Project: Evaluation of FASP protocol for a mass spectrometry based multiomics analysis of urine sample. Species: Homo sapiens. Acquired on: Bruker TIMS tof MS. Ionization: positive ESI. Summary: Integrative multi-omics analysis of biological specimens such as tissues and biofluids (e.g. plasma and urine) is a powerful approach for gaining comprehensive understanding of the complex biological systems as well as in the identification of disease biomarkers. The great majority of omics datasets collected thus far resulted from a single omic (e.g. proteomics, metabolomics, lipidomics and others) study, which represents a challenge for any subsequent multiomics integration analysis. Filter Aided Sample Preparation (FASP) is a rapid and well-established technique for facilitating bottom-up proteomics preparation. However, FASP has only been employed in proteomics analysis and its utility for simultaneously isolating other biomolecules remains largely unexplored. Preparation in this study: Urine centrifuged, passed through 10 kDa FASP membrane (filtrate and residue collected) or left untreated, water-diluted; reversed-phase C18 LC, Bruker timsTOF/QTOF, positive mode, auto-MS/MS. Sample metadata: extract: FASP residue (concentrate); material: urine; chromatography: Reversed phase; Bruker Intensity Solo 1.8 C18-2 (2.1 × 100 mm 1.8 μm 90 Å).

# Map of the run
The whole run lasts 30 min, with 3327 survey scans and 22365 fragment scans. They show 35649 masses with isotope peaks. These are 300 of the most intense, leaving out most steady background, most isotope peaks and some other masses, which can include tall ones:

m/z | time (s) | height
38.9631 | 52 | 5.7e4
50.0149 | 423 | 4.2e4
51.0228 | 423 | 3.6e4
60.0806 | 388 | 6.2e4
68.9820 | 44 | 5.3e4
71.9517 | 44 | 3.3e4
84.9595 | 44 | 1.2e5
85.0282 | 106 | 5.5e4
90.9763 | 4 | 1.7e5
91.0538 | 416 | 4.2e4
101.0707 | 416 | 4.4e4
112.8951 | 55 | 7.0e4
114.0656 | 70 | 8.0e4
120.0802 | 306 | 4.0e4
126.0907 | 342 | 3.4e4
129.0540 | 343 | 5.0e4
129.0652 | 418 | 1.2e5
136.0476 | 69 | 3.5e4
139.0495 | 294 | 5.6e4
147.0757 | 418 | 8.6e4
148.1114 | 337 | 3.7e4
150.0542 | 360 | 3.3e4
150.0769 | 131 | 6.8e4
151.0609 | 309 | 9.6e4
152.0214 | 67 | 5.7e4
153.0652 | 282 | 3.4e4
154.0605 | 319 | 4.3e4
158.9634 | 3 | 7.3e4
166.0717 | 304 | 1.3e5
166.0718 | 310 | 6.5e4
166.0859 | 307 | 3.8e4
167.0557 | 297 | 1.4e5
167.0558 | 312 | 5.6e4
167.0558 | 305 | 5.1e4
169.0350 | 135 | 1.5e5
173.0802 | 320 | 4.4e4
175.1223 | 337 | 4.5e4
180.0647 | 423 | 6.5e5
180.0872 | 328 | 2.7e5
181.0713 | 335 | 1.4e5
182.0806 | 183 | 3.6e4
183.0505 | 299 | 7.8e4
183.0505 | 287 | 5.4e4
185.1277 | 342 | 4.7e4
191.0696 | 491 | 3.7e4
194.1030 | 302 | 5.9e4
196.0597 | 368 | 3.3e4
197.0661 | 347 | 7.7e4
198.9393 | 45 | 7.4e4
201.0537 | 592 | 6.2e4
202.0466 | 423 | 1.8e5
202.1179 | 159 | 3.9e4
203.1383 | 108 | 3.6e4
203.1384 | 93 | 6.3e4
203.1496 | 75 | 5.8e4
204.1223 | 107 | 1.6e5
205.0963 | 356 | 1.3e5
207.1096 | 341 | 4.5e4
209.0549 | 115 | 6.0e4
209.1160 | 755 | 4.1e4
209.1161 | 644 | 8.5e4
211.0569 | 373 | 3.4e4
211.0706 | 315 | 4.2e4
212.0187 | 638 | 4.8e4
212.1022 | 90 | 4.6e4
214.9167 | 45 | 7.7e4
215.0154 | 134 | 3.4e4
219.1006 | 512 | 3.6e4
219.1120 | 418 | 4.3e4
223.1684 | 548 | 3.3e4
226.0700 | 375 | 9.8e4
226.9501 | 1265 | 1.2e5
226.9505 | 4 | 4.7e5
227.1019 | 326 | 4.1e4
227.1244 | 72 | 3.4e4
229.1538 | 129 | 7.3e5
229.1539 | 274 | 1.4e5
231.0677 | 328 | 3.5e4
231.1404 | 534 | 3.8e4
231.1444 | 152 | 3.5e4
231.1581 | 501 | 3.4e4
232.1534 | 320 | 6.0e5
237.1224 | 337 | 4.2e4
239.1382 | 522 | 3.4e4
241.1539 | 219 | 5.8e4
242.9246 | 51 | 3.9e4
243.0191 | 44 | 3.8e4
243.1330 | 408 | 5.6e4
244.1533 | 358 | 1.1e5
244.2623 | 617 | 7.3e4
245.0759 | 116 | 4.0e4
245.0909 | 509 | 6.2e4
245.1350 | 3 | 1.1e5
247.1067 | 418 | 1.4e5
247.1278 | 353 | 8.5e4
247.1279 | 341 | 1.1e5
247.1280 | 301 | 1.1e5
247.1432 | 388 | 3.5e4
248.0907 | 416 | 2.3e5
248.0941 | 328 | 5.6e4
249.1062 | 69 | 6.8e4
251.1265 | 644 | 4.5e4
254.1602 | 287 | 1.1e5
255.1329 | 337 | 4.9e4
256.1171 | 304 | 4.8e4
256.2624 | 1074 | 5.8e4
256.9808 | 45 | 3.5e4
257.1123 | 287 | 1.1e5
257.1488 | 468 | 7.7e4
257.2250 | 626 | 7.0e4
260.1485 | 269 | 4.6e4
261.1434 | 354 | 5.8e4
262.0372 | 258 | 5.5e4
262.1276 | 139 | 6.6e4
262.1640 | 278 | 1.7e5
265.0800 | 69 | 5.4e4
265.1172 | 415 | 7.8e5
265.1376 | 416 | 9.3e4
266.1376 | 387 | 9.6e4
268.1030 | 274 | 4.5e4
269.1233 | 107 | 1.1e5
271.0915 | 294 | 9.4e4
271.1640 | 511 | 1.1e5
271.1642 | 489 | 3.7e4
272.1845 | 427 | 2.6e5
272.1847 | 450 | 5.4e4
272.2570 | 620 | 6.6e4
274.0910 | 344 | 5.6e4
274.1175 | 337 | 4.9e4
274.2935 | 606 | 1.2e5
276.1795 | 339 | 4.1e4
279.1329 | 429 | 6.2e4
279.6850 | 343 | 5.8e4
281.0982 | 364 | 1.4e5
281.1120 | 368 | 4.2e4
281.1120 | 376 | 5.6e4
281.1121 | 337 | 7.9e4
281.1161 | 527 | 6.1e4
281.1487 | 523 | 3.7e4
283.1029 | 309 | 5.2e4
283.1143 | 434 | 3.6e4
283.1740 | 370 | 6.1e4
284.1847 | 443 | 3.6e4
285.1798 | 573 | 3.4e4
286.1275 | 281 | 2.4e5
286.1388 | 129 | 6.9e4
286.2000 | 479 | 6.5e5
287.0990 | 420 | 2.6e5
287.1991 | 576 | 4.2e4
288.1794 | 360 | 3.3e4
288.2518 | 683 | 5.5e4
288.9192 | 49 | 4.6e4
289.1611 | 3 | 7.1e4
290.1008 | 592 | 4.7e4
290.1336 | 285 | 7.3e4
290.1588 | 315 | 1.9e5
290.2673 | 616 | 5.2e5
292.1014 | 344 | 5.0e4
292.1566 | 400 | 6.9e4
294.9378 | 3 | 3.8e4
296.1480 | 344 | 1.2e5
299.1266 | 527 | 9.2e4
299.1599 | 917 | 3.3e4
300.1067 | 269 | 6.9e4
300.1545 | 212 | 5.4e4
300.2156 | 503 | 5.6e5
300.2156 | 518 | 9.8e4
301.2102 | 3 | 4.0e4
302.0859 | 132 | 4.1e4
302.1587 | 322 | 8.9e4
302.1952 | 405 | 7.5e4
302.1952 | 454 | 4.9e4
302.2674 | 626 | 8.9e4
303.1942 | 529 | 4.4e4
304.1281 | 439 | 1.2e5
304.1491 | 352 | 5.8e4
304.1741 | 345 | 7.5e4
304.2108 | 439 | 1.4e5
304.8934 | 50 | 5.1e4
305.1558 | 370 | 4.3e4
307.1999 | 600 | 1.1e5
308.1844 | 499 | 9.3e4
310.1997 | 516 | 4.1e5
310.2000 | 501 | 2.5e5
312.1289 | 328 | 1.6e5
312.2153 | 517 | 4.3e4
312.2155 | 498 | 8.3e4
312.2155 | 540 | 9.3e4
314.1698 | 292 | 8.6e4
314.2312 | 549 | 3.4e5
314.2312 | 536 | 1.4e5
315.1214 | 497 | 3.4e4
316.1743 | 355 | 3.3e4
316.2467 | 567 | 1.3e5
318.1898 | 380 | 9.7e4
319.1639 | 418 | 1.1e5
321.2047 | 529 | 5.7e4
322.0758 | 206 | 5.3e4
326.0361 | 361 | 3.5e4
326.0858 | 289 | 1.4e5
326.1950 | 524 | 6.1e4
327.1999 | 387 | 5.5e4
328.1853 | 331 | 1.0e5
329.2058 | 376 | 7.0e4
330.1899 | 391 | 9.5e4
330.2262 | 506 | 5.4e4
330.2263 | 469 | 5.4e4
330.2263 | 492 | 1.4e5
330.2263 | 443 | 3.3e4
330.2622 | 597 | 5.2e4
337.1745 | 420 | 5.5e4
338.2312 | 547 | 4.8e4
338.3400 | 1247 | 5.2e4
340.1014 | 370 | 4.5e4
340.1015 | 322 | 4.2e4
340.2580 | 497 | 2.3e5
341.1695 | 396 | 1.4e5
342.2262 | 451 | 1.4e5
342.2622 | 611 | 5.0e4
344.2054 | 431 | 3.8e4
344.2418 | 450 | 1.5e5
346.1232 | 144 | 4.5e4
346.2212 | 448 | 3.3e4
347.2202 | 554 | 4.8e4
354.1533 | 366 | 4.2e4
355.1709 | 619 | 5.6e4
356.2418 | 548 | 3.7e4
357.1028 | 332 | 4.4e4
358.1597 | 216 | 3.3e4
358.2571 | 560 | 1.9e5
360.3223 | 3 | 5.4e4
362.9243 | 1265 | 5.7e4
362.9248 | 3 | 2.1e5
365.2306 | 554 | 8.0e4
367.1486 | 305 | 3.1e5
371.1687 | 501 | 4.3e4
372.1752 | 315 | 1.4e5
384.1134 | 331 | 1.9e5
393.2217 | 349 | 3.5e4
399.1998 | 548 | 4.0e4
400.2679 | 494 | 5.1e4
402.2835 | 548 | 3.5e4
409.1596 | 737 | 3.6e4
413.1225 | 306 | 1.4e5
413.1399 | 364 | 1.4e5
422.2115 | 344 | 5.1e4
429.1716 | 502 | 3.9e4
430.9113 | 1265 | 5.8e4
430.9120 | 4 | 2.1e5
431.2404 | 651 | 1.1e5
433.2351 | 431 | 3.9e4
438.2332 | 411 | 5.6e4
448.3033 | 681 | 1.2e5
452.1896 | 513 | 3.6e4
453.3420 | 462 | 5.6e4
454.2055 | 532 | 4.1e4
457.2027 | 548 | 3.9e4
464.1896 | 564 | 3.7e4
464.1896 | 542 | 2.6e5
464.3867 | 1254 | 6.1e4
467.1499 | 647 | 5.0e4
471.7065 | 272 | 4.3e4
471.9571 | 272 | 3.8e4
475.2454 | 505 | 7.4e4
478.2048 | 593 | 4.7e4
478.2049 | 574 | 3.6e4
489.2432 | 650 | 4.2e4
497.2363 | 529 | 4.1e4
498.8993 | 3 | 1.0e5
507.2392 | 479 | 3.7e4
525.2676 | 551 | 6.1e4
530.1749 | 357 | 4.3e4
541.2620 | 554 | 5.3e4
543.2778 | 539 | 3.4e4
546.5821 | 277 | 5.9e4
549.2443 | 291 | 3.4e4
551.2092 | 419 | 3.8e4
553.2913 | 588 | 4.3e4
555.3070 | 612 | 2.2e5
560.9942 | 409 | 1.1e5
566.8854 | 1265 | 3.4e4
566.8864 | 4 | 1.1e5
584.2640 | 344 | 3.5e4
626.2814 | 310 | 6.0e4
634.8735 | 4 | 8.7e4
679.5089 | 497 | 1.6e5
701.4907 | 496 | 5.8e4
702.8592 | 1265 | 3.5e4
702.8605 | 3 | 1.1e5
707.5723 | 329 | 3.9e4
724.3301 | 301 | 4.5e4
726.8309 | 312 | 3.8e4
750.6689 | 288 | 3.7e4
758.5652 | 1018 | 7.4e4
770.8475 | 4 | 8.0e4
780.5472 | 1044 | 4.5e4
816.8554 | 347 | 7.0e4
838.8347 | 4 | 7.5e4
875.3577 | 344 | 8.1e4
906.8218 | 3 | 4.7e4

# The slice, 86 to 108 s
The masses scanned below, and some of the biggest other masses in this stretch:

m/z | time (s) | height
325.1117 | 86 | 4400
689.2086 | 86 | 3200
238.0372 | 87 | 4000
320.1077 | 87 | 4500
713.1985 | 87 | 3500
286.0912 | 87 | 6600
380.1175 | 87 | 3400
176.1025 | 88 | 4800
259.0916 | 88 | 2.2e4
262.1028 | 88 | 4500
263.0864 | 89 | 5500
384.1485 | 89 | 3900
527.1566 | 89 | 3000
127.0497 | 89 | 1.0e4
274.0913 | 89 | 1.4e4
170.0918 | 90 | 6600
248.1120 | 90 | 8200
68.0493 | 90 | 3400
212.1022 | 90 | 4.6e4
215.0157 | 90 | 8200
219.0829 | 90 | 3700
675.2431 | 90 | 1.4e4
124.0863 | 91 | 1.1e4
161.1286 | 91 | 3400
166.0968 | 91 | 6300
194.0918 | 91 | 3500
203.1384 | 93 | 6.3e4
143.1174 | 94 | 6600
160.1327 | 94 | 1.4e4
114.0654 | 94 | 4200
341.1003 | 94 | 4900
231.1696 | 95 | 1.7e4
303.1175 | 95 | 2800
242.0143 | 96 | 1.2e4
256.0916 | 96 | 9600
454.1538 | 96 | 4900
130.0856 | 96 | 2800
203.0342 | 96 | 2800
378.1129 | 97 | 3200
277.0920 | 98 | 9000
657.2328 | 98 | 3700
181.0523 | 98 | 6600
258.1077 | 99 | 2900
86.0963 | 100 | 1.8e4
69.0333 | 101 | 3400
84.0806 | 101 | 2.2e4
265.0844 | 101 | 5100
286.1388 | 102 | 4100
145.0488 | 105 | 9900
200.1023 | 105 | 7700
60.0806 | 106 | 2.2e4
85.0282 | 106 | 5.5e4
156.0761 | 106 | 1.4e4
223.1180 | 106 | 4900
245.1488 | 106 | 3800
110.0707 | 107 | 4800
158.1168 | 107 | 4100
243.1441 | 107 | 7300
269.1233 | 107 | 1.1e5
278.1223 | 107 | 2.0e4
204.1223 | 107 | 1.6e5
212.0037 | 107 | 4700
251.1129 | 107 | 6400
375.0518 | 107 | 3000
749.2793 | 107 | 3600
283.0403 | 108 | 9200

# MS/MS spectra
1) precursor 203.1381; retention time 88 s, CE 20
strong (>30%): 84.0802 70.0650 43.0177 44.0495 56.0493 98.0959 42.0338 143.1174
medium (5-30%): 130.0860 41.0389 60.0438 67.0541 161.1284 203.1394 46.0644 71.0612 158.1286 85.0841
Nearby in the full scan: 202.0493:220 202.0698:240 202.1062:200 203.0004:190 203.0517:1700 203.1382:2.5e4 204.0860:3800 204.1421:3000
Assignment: Ion formula C9H19N2O3+; adduct and structure open. Estimated probability 1.00. Class: Carboxylic acids and derivatives.
Fragment ions:
- 41.0389 C3H5+
- 42.0338 C2H4N+
- 43.0177 C2H3O+
- 44.0495 C2H6N+
- 46.0644 C2H8N+
- 56.0493 C3H6N+
- 60.0438 C2H6NO+
- 67.0541 C5H7+
- 70.0650 C4H8N+
- 84.0802 C5H10N+
- 98.0959 C6H12N+
- 130.0860 C6H12NO2+
- 143.1174 C7H15N2O+
- 161.1284 C7H17N2O2+
- 203.1394 C9H19N2O3+ (precursor)

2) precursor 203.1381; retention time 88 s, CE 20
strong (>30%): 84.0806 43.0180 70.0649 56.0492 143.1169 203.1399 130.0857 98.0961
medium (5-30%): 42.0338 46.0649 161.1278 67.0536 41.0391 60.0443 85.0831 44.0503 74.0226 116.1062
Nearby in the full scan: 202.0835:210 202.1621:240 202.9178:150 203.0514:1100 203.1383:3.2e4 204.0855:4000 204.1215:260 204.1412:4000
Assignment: Ion formula C9H19N2O3+; adduct and structure open. Estimated probability 1.00. Class: Carboxylic acids and derivatives.
Fragment ions:
- 41.0391 C3H5+
- 42.0338 C2H4N+
- 43.0180 C2H3O+
- 44.0503 C2H6N+
- 46.0649 C2H8N+
- 56.0492 C3H6N+
- 60.0443 C2H6NO+
- 67.0536 C5H7+
- 70.0649 C4H8N+
- 74.0226 C2H4NO2+
- 84.0806 C5H10N+
- 98.0961 C6H12N+
- 116.1062 C6H14NO+
- 130.0857 C6H12NO2+
- 143.1169 C7H15N2O+
- 161.1278 C7H17N2O2+
- 203.1399 C9H19N2O3+ (precursor)

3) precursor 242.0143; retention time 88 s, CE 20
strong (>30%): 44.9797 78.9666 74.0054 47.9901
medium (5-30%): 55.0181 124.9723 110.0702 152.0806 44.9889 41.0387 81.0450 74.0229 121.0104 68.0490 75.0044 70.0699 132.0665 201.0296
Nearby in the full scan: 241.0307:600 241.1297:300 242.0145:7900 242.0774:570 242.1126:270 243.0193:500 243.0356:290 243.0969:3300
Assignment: Best ion formula, uncertain: C6H12NO5S2+. Estimated probability 0.64.
Chance of each structure for C6H11NO5S2 [M+H]+:
- 3-Mercaptolactate-cysteine disulfide, NC(CSSCC(O)C(=O)O)C(=O)O 0.38
- other 0.62
Fragment ions:
- 41.0387 C3H5+
- 44.9797 CHS+
- 55.0181 C3H3O+
- 68.0490 C4H6N+
- 74.0054 C2H4NS+
- 74.0229 C2H4NO2+
- 78.9666 CH3S2+
- 124.9723 C2H5O2S2+

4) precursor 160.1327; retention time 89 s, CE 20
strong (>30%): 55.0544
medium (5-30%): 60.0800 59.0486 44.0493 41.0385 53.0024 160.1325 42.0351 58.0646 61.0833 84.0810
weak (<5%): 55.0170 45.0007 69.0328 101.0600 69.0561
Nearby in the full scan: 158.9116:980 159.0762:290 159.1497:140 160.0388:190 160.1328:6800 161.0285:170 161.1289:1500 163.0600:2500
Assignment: Ion formula C8H18NO2+; adduct and structure open. Estimated probability 1.00.
Fragment ions:
- 41.0385 C3H5+
- 44.0493 C2H6N+
- 53.0024 C3HO+
- 55.0170 C3H3O+
- 55.0544 C4H7+
- 58.0646 C3H8N+
- 59.0486 C3H7O+
- 60.0800 C3H10N+
- 84.0810 C5H10N+
- 160.1325 C8H18NO2+ (precursor)

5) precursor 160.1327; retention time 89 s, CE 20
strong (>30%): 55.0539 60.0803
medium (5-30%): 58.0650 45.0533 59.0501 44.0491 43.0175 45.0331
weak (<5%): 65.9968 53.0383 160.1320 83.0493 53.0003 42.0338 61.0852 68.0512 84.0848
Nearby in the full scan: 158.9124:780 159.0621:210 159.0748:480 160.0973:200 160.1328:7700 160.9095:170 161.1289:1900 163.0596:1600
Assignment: Ion formula C8H18NO2+; adduct and structure open. Estimated probability 1.00.
Fragment ions:
- 43.0175 C2H3O+
- 44.0491 C2H6N+
- 45.0331 C2H5O+
- 53.0383 C4H5+
- 55.0539 C4H7+
- 58.0650 C3H8N+
- 60.0803 C3H10N+
- 160.1320 C8H18NO2+ (precursor)

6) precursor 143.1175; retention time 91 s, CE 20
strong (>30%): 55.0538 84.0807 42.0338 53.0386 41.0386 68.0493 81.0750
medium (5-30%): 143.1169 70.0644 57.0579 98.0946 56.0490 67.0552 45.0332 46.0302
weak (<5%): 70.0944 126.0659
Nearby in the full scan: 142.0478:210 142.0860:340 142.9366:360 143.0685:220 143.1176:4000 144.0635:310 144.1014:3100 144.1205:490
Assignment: Comes out with scan 1, whose fragments include this mass, so it may be a piece broken off in the ion source. Going by this scan only: Ion formula C7H15N2O+; adduct and structure open. Estimated probability 0.95.
Fragment ions:
- 41.0386 C3H5+
- 42.0338 C2H4N+
- 45.0332 C2H5O+
- 53.0386 C4H5+
- 55.0538 C4H7+
- 56.0490 C3H6N+
- 68.0493 C4H6N+
- 70.0644 C4H8N+
- 84.0807 C5H10N+
- 143.1169 C7H15N2O+ (precursor)

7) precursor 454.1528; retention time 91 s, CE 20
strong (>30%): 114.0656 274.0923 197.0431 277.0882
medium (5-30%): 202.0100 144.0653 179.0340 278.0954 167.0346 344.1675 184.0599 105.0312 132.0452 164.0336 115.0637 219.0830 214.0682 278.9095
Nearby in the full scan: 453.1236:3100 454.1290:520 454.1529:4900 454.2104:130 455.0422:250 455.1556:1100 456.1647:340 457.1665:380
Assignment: Best ion formula, uncertain: C17H28NO13+. This scan alone may not settle the call.

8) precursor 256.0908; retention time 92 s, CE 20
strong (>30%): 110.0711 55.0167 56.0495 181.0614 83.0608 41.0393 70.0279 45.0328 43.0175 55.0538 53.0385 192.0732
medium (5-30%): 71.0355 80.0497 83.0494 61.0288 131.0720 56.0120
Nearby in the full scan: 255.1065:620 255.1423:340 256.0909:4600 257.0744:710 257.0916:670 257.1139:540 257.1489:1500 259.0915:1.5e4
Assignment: Best ion formula, uncertain: C10H14N3O5+. This scan alone may not settle the call. Estimated probability 0.90.
Fragment ions:
- 41.0393 C3H5+
- 43.0175 C2H3O+
- 45.0328 C2H5O+
- 53.0385 C4H5+
- 55.0538 C4H7+
- 56.0120 C2H2NO+
- 56.0495 C3H6N+
- 61.0288 C2H5O2+
- 70.0279 C3H4NO+
- 80.0497 C5H6N+
- 83.0494 C5H7O+
- 83.0608 C4H7N2+
- 110.0711 C5H8N3+
- 131.0720 C9H9N+•

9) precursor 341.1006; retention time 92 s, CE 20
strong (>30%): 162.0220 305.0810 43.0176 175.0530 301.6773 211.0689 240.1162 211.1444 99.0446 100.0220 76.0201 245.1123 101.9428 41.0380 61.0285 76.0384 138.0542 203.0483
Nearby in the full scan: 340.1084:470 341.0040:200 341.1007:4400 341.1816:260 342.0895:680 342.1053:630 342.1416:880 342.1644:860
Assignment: Losses from the precursor: 2 H2O to 305.0810. By mass alone: 138.0542 C7H8NO2+, 76.0384 C2H6NO2+, 61.0285 C2H5O2+, 43.0176 C2H3O+, 41.0380 C3H5+. Formula: undetermined. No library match.

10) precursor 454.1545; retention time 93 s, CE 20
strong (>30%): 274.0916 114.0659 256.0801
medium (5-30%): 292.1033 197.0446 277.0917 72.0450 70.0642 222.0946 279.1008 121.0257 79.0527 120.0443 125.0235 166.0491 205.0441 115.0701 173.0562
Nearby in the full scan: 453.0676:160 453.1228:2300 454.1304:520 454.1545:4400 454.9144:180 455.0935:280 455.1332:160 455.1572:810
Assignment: Best ion formula, uncertain: C17H28NO13+. This scan alone may not settle the call.

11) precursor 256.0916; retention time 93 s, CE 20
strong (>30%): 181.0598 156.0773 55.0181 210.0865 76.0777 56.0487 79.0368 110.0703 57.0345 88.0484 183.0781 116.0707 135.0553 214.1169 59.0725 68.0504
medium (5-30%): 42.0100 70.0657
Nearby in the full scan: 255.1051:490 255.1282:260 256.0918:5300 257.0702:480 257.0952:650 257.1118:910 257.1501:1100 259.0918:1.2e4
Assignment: Best ion formula, uncertain: C10H14N3O5+. Estimated probability 0.57.
Fragment ions:
- 55.0181 C3H3O+
- 56.0487 C3H6N+
- 70.0657 C4H8N+
- 110.0703 C5H8N3+
- 116.0707 C5H10NO2+
- 135.0553 C7H7N2O+
- 181.0598 C8H9N2O3+
- 210.0865 C9H12N3O3+

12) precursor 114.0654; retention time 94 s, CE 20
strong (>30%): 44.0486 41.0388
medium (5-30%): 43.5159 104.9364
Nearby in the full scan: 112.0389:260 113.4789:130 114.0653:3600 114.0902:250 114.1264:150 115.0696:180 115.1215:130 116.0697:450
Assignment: Ion C4H8N3O+, likely [M+H]+ of C4H7N3O; structure open. This scan alone may not settle the call. Estimated probability 0.90.
Fragment ions:
- 41.0388 C3H5+
- 44.0486 C2H6N+

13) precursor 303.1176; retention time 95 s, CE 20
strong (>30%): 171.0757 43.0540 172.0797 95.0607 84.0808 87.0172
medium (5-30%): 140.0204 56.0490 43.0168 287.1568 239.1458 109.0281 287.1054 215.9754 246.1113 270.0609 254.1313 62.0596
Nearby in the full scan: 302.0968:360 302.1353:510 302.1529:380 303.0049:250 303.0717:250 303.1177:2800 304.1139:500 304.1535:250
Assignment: Best ion formula, uncertain: C12H19N2O7+. This ion alone may not settle the call. Estimated probability 0.84.
Fragment ions:
- 43.0168 C2H3O+
- 43.0540 C3H7+
- 56.0490 C3H6N+
- 62.0596 C2H8NO+
- 84.0808 C5H10N+
- 95.0607 C5H7N2+
- 109.0281 C6H5O2+
- 140.0204 C5H4N2O3+•
- 171.0757 C7H11N2O3+

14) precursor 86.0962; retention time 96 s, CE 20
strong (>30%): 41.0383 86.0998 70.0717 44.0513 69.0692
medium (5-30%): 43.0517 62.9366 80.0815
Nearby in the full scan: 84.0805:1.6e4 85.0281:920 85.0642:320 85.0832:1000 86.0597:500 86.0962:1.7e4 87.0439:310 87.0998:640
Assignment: Losses from the precursor: NH3 to 69.0692, C2H7N to 41.0383. By mass alone: 69.0692 C5H9+, 41.0383 C3H5+. Formula: undetermined. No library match.

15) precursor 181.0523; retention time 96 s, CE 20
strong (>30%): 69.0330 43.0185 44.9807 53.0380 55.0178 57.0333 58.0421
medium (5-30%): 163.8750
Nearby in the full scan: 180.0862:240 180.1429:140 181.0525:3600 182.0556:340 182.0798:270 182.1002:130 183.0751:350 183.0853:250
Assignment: Best ion formula, uncertain: C6H13O4S+. This scan alone may not settle the call. Estimated probability 0.73.
Fragment ions:
- 43.0185 C2H3O+
- 53.0380 C4H5+
- 55.0178 C3H3O+
- 57.0333 C3H5O+
- 69.0330 C4H5O+

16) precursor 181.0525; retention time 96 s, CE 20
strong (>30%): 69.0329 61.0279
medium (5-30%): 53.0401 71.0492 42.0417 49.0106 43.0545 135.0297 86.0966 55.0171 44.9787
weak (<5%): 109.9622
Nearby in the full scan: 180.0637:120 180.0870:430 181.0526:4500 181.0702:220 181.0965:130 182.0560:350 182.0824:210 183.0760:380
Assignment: Losses from the precursor: C5H8O4 to 49.0106. By mass alone: 71.0492 C4H7O+, 61.0279 C2H5O2+, 43.0545 C3H7+. Formula: undetermined. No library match.

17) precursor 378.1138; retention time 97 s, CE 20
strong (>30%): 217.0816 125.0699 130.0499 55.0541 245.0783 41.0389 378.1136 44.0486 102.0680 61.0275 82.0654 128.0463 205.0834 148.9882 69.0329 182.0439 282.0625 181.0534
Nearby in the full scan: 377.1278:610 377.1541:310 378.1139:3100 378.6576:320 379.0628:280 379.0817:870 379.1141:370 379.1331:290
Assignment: By mass alone: 130.0499 C5H8NO3+, 82.0654 C5H8N+, 69.0329 C4H5O+, 55.0541 C4H7+, 41.0389 C3H5+. Formula: undetermined. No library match.

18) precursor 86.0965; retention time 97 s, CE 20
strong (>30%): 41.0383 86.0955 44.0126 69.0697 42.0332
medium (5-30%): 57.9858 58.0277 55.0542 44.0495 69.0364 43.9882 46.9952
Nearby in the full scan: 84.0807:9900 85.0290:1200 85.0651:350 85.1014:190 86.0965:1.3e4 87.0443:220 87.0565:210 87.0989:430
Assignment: Best ion formula, uncertain: C5H12N+. Possibly formed in the source. Estimated probability 0.58.
Fragment ions:
- 41.0383 C3H5+
- 42.0332 C2H4N+
- 44.0495 C2H6N+
- 55.0542 C4H7+
- 69.0697 C5H9+
- 86.0955 C5H12N+ (precursor)

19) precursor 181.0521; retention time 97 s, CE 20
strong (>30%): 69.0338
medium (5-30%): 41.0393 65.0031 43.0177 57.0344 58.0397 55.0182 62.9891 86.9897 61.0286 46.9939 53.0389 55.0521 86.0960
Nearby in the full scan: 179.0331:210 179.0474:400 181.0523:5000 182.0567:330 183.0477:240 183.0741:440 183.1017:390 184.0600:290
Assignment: By mass alone: 61.0286 C2H5O2+, 53.0389 C4H5+, 43.0177 C2H3O+. Formula: undetermined. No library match.

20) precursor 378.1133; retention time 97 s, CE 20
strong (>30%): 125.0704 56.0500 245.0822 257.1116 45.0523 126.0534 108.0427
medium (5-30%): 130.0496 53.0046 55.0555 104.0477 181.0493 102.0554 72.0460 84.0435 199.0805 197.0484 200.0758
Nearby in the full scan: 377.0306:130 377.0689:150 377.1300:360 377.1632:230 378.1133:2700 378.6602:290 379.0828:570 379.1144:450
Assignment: By mass alone: 130.0496 C5H8NO3+, 125.0704 C6H9N2O+, 84.0435 C4H6NO+. Often a marker: 84.0435 (glutamate or glutamine fragment); isomers are possible. Formula: undetermined. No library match.

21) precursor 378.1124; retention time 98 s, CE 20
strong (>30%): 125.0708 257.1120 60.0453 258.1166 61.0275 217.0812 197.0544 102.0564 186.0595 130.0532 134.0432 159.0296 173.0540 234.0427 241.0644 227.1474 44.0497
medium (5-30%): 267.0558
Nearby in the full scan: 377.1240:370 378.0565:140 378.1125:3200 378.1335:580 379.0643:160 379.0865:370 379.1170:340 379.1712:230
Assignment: By mass alone: 125.0708 C6H9N2O+, 44.0497 C2H6N+. Formula: undetermined. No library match.

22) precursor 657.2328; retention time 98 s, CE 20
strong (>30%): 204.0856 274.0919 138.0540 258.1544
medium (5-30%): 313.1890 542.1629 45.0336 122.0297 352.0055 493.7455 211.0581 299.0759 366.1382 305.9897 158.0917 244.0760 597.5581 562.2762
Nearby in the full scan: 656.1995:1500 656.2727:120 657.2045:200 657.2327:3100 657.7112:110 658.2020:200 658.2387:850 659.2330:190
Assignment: Best ion formula, uncertain: C25H41N2O18+. Estimated probability 0.90. Class: Organooxygen compounds.
Chance of each structure for C25H42N2O19 [M+H-H2O]+:
- 6'-SLN, CC(=O)NC1C(O)OC(CO)C(OC2OC(COC3(C(=O)O)CC(O)C(NC(C)=O)C(C(O)C(O)CO)O3)C(O)C(O)C2O)C1O 0.08
- Adgggg, CC(=O)NC1C(O)CC(OC2C(O)C(CO)OC(OC3C(O)C(CO)OC(O)C3NC(C)=O)C2O)(C(=O)O)OC1C(O)C(O)CO 0.06
- CC(=O)NC1C(O)CC(OCC2OC(OC3C(O)C(CO)OC(O)C3NC(C)=O)C(O)C(O)C2O)(C(=O)O)OC1C(O)C(O)CO 0.03
- other 0.83
Fragment ions:
- 45.0336 C2H5O+
- 138.0540 C7H8NO2+
- 204.0856 C8H14NO5+
- 274.0919 C11H16NO7+
- 299.0759 C13H15O8+
- 313.1890 C19H25N2O2+
- 352.0055 C14H8O11+•
- 366.1382 C14H24NO10+
- 542.1629 C24H30O14+•

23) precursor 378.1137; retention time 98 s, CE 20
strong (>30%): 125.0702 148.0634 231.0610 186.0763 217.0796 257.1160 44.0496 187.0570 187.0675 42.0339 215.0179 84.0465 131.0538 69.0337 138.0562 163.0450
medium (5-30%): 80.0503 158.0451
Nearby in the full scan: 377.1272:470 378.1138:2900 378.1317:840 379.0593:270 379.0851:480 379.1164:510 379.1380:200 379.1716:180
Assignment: By mass alone: 125.0702 C6H9N2O+, 69.0337 C4H5O+, 44.0496 C2H6N+, 42.0339 C2H4N+. Formula: undetermined. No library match.

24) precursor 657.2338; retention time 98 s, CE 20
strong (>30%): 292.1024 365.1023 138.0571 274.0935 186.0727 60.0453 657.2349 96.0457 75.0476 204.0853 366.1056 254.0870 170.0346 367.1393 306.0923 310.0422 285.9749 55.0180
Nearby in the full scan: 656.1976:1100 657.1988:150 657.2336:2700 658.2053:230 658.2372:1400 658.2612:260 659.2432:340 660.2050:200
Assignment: Best ion formula, uncertain: C25H41N2O18+. Estimated probability 0.88. Class: Organooxygen compounds. This scan alone may not settle the call.
Chance of each structure for C25H42N2O19 [M+H-H2O]+:
- 6'-SLN, CC(=O)NC1C(O)OC(CO)C(OC2OC(COC3(C(=O)O)CC(O)C(NC(C)=O)C(C(O)C(O)CO)O3)C(O)C(O)C2O)C1O 0.06
- Adgggg, CC(=O)NC1C(O)CC(OC2C(O)C(CO)OC(OC3C(O)C(CO)OC(O)C3NC(C)=O)C2O)(C(=O)O)OC1C(O)C(O)CO 0.05
- CC(=O)NC1C(O)CC(OCC2OC(OC3C(O)C(CO)OC(O)C3NC(C)=O)C(O)C(O)C2O)(C(=O)O)OC1C(O)C(O)CO 0.03
- other 0.86
Fragment ions:
- 55.0180 C3H3O+
- 170.0346 C11H6O2+•
- 204.0853 C8H14NO5+
- 254.0870 C8H16NO8+
- 274.0935 C14H14N2O4+•
- 292.1024 C11H18NO8+
- 306.0923 C12H18O9+•
- 310.0422 C12H10N2O8+•
- 365.1023 C9H21N2O13+
- 657.2349 C25H41N2O18+ (precursor)

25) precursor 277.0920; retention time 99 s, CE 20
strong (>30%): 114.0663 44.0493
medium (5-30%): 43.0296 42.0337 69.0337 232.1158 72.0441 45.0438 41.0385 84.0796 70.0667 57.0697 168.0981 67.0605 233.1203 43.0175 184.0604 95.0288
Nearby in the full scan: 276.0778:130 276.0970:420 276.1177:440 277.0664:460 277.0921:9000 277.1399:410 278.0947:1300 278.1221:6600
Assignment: Comes out with scan 10, whose fragments include this mass, so it may be a piece broken off in the ion source. Without that clue: Best ion formula, uncertain: C12H13N4O4+. Estimated probability 0.79.
Fragment ions:
- 41.0385 C3H5+
- 42.0337 C2H4N+
- 43.0175 C2H3O+
- 44.0493 C2H6N+
- 57.0697 C4H9+
- 69.0337 C4H5O+
- 72.0441 C3H6NO+
- 114.0663 C4H8N3O+
- 184.0604 C8H10NO4+

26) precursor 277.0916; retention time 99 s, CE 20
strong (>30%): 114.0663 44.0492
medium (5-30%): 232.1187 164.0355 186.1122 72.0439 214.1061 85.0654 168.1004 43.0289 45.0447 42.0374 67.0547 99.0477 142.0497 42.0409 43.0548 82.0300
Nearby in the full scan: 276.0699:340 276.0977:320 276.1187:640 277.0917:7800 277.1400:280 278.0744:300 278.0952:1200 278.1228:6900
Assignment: Elutes with scan 10, which has this ion among its fragments, so it may be a piece formed before the scan. Without that clue: Best ion formula, uncertain: C12H13N4O4+. This scan alone may not settle the call. Estimated probability 0.78.
Fragment ions:
- 43.0548 C3H7+
- 44.0492 C2H6N+
- 67.0547 C5H7+
- 72.0439 C3H6NO+
- 85.0654 C5H9O+
- 114.0663 C4H8N3O+
- 142.0497 C6H8NO3+

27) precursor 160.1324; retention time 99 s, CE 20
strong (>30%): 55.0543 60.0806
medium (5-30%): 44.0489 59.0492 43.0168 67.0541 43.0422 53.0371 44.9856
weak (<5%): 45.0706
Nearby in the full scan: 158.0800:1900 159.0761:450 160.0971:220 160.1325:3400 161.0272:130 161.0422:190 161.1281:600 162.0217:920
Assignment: Ion formula C8H18NO2+; adduct and structure open. Estimated probability 1.00.
Fragment ions:
- 43.0168 C2H3O+
- 44.0489 C2H6N+
- 55.0543 C4H7+
- 59.0492 C3H7O+
- 60.0806 C3H10N+
- 67.0541 C5H7+

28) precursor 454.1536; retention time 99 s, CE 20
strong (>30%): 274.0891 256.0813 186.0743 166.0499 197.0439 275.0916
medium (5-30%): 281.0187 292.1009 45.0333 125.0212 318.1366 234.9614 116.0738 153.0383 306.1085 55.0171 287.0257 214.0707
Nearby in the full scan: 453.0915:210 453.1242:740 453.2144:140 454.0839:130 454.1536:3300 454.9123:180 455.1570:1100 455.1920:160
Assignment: Best ion formula, uncertain: C17H28NO13+. Estimated probability 0.79.
Chance of each structure for C17H29NO14 [M+H-H2O]+:
- CC(=O)NC1C(O)CC(OC2C(O)C(O)OC(CO)C2O)(C(=O)O)OC1C(O)C(O)CO 0.15
- Glycan 6-Sialylgalactose, CC(=O)NC1C(O)CC(OCC2OC(O)C(O)C(O)C2O)(C(=O)O)OC1C(O)C(O)CO 0.08
- other 0.77
Fragment ions:
- 45.0333 C2H5O+
- 55.0171 C3H3O+
- 153.0383 C4H9O6+
- 166.0499 C8H8NO3+
- 197.0439 C9H9O5+
- 214.0707 C9H12NO5+
- 256.0813 C11H14NO6+
- 292.1009 C11H18NO8+
- 306.1085 C16H18O6+•

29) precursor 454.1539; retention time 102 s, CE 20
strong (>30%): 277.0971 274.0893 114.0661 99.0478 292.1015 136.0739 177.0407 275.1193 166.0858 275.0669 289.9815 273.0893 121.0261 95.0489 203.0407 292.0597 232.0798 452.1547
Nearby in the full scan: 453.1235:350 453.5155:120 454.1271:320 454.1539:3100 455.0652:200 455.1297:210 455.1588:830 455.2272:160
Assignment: Best ion formula, uncertain: C17H28NO13+. This scan alone may not settle the call.

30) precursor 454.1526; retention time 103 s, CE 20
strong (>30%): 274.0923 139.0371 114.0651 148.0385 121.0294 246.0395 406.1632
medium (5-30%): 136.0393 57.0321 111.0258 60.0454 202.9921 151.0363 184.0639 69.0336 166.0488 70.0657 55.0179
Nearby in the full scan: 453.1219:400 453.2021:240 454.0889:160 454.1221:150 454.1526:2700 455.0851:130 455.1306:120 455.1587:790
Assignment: Best ion formula, uncertain: C17H28NO13+. This scan alone may not settle the call.

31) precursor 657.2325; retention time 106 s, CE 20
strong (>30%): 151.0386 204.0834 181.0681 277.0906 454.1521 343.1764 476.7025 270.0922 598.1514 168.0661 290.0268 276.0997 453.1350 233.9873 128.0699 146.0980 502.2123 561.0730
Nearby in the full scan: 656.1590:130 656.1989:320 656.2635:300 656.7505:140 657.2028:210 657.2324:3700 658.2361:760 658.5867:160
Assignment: Likely 3'-SLN, CC(=O)NC1C(O)OC(CO)C(OC2OC(CO)C(O)C(OC3(C(=O)O)CC(O)C(NC(C)=O)C(C(O)C(O)CO)O3)C2O)C1O or a close isomer (C25H42N2O19, [M+H-H2O]+). Estimated probability 0.74.
Fragment ions:
- 128.0699 C6H10NO2+
- 151.0386 C8H7O3+
- 233.9873 C6H4NO9+
- 277.0906 C11H17O8+
- 290.0268 C10H10O10+•
- 343.1764 C20H25NO4+•
- 453.1350 C16H25N2O13+
- 454.1521 C17H28NO13+
- 502.2123 C19H36NO14+

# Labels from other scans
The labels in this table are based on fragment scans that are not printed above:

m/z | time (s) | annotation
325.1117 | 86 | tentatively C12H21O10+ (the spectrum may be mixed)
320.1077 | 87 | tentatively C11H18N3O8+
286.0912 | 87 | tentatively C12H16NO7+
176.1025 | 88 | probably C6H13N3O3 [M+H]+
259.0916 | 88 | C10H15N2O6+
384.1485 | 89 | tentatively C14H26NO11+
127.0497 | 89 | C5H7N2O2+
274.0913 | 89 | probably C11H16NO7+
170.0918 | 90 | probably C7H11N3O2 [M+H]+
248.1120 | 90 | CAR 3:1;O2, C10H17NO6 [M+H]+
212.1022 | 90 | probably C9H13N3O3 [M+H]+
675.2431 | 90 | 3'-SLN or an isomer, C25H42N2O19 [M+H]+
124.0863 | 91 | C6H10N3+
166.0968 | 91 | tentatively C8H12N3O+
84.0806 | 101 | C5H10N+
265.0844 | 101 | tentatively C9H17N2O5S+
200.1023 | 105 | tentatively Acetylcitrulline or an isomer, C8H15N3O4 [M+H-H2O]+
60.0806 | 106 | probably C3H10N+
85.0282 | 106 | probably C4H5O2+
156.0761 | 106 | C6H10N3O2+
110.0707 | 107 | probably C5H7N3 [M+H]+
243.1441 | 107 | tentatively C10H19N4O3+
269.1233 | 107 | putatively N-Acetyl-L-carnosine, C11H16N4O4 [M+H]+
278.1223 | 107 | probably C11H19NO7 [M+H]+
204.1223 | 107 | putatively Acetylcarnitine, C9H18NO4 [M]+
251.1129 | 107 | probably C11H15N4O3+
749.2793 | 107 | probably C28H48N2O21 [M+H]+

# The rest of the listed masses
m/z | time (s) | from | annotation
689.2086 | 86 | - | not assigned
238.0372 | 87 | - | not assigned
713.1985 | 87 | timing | probably [M+K]+ of the molecule that gives 675.2431 (3'-SLN or an isomer)
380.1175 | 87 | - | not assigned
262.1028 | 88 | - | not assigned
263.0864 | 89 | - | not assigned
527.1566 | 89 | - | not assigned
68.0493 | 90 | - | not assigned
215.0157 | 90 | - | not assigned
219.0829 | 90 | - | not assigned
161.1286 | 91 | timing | probably an in-source fragment of the molecule that gives 203.1384 (C9H19N2O3+)
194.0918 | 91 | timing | probably [M+H-H2O]+ of the molecule that gives 212.1022 (C9H13N3O3)
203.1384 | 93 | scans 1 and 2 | C9H19N2O3+
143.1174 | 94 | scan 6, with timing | C7H15N2O+, probably an in-source fragment of the molecule that gives 203.1384 (C9H19N2O3+)
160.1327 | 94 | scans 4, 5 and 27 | C8H18NO2+
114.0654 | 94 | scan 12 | probably C4H7N3O [M+H]+
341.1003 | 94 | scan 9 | not assigned
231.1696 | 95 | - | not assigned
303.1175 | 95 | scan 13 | tentatively C12H19N2O7+
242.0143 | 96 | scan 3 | tentatively C6H12NO5S2+
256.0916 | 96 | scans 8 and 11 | tentatively C10H14N3O5+
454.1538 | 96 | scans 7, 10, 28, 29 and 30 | tentatively C17H28NO13+
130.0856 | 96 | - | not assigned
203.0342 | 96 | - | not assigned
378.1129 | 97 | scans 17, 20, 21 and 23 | not assigned
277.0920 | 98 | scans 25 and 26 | tentatively C12H13N4O4+
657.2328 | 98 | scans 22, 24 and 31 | likely 3'-SLN or an isomer, C25H42N2O19 [M+H-H2O]+
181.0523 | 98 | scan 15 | tentatively C6H13O4S+
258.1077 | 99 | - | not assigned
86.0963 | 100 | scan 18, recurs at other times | tentatively C5H12N+ (perhaps background, or a peak's tail)
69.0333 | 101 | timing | probably an in-source fragment of the molecule that gives 277.0920 (tentatively C12H13N4O4+)
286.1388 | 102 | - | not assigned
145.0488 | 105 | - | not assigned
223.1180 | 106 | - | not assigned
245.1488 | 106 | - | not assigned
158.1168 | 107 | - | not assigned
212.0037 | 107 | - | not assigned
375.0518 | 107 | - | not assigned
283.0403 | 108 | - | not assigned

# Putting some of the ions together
- At 90 s, 2 masses probably come from one molecule, 3'-SLN or an isomer (C25H42N2O19): 675.2431 [M+H]+ and 713.1985 [M+K]+.
- At 90 s, 2 masses probably come from one molecule, C9H13N3O3: 212.1022 [M+H]+ and 194.0918 [M+H-H2O]+.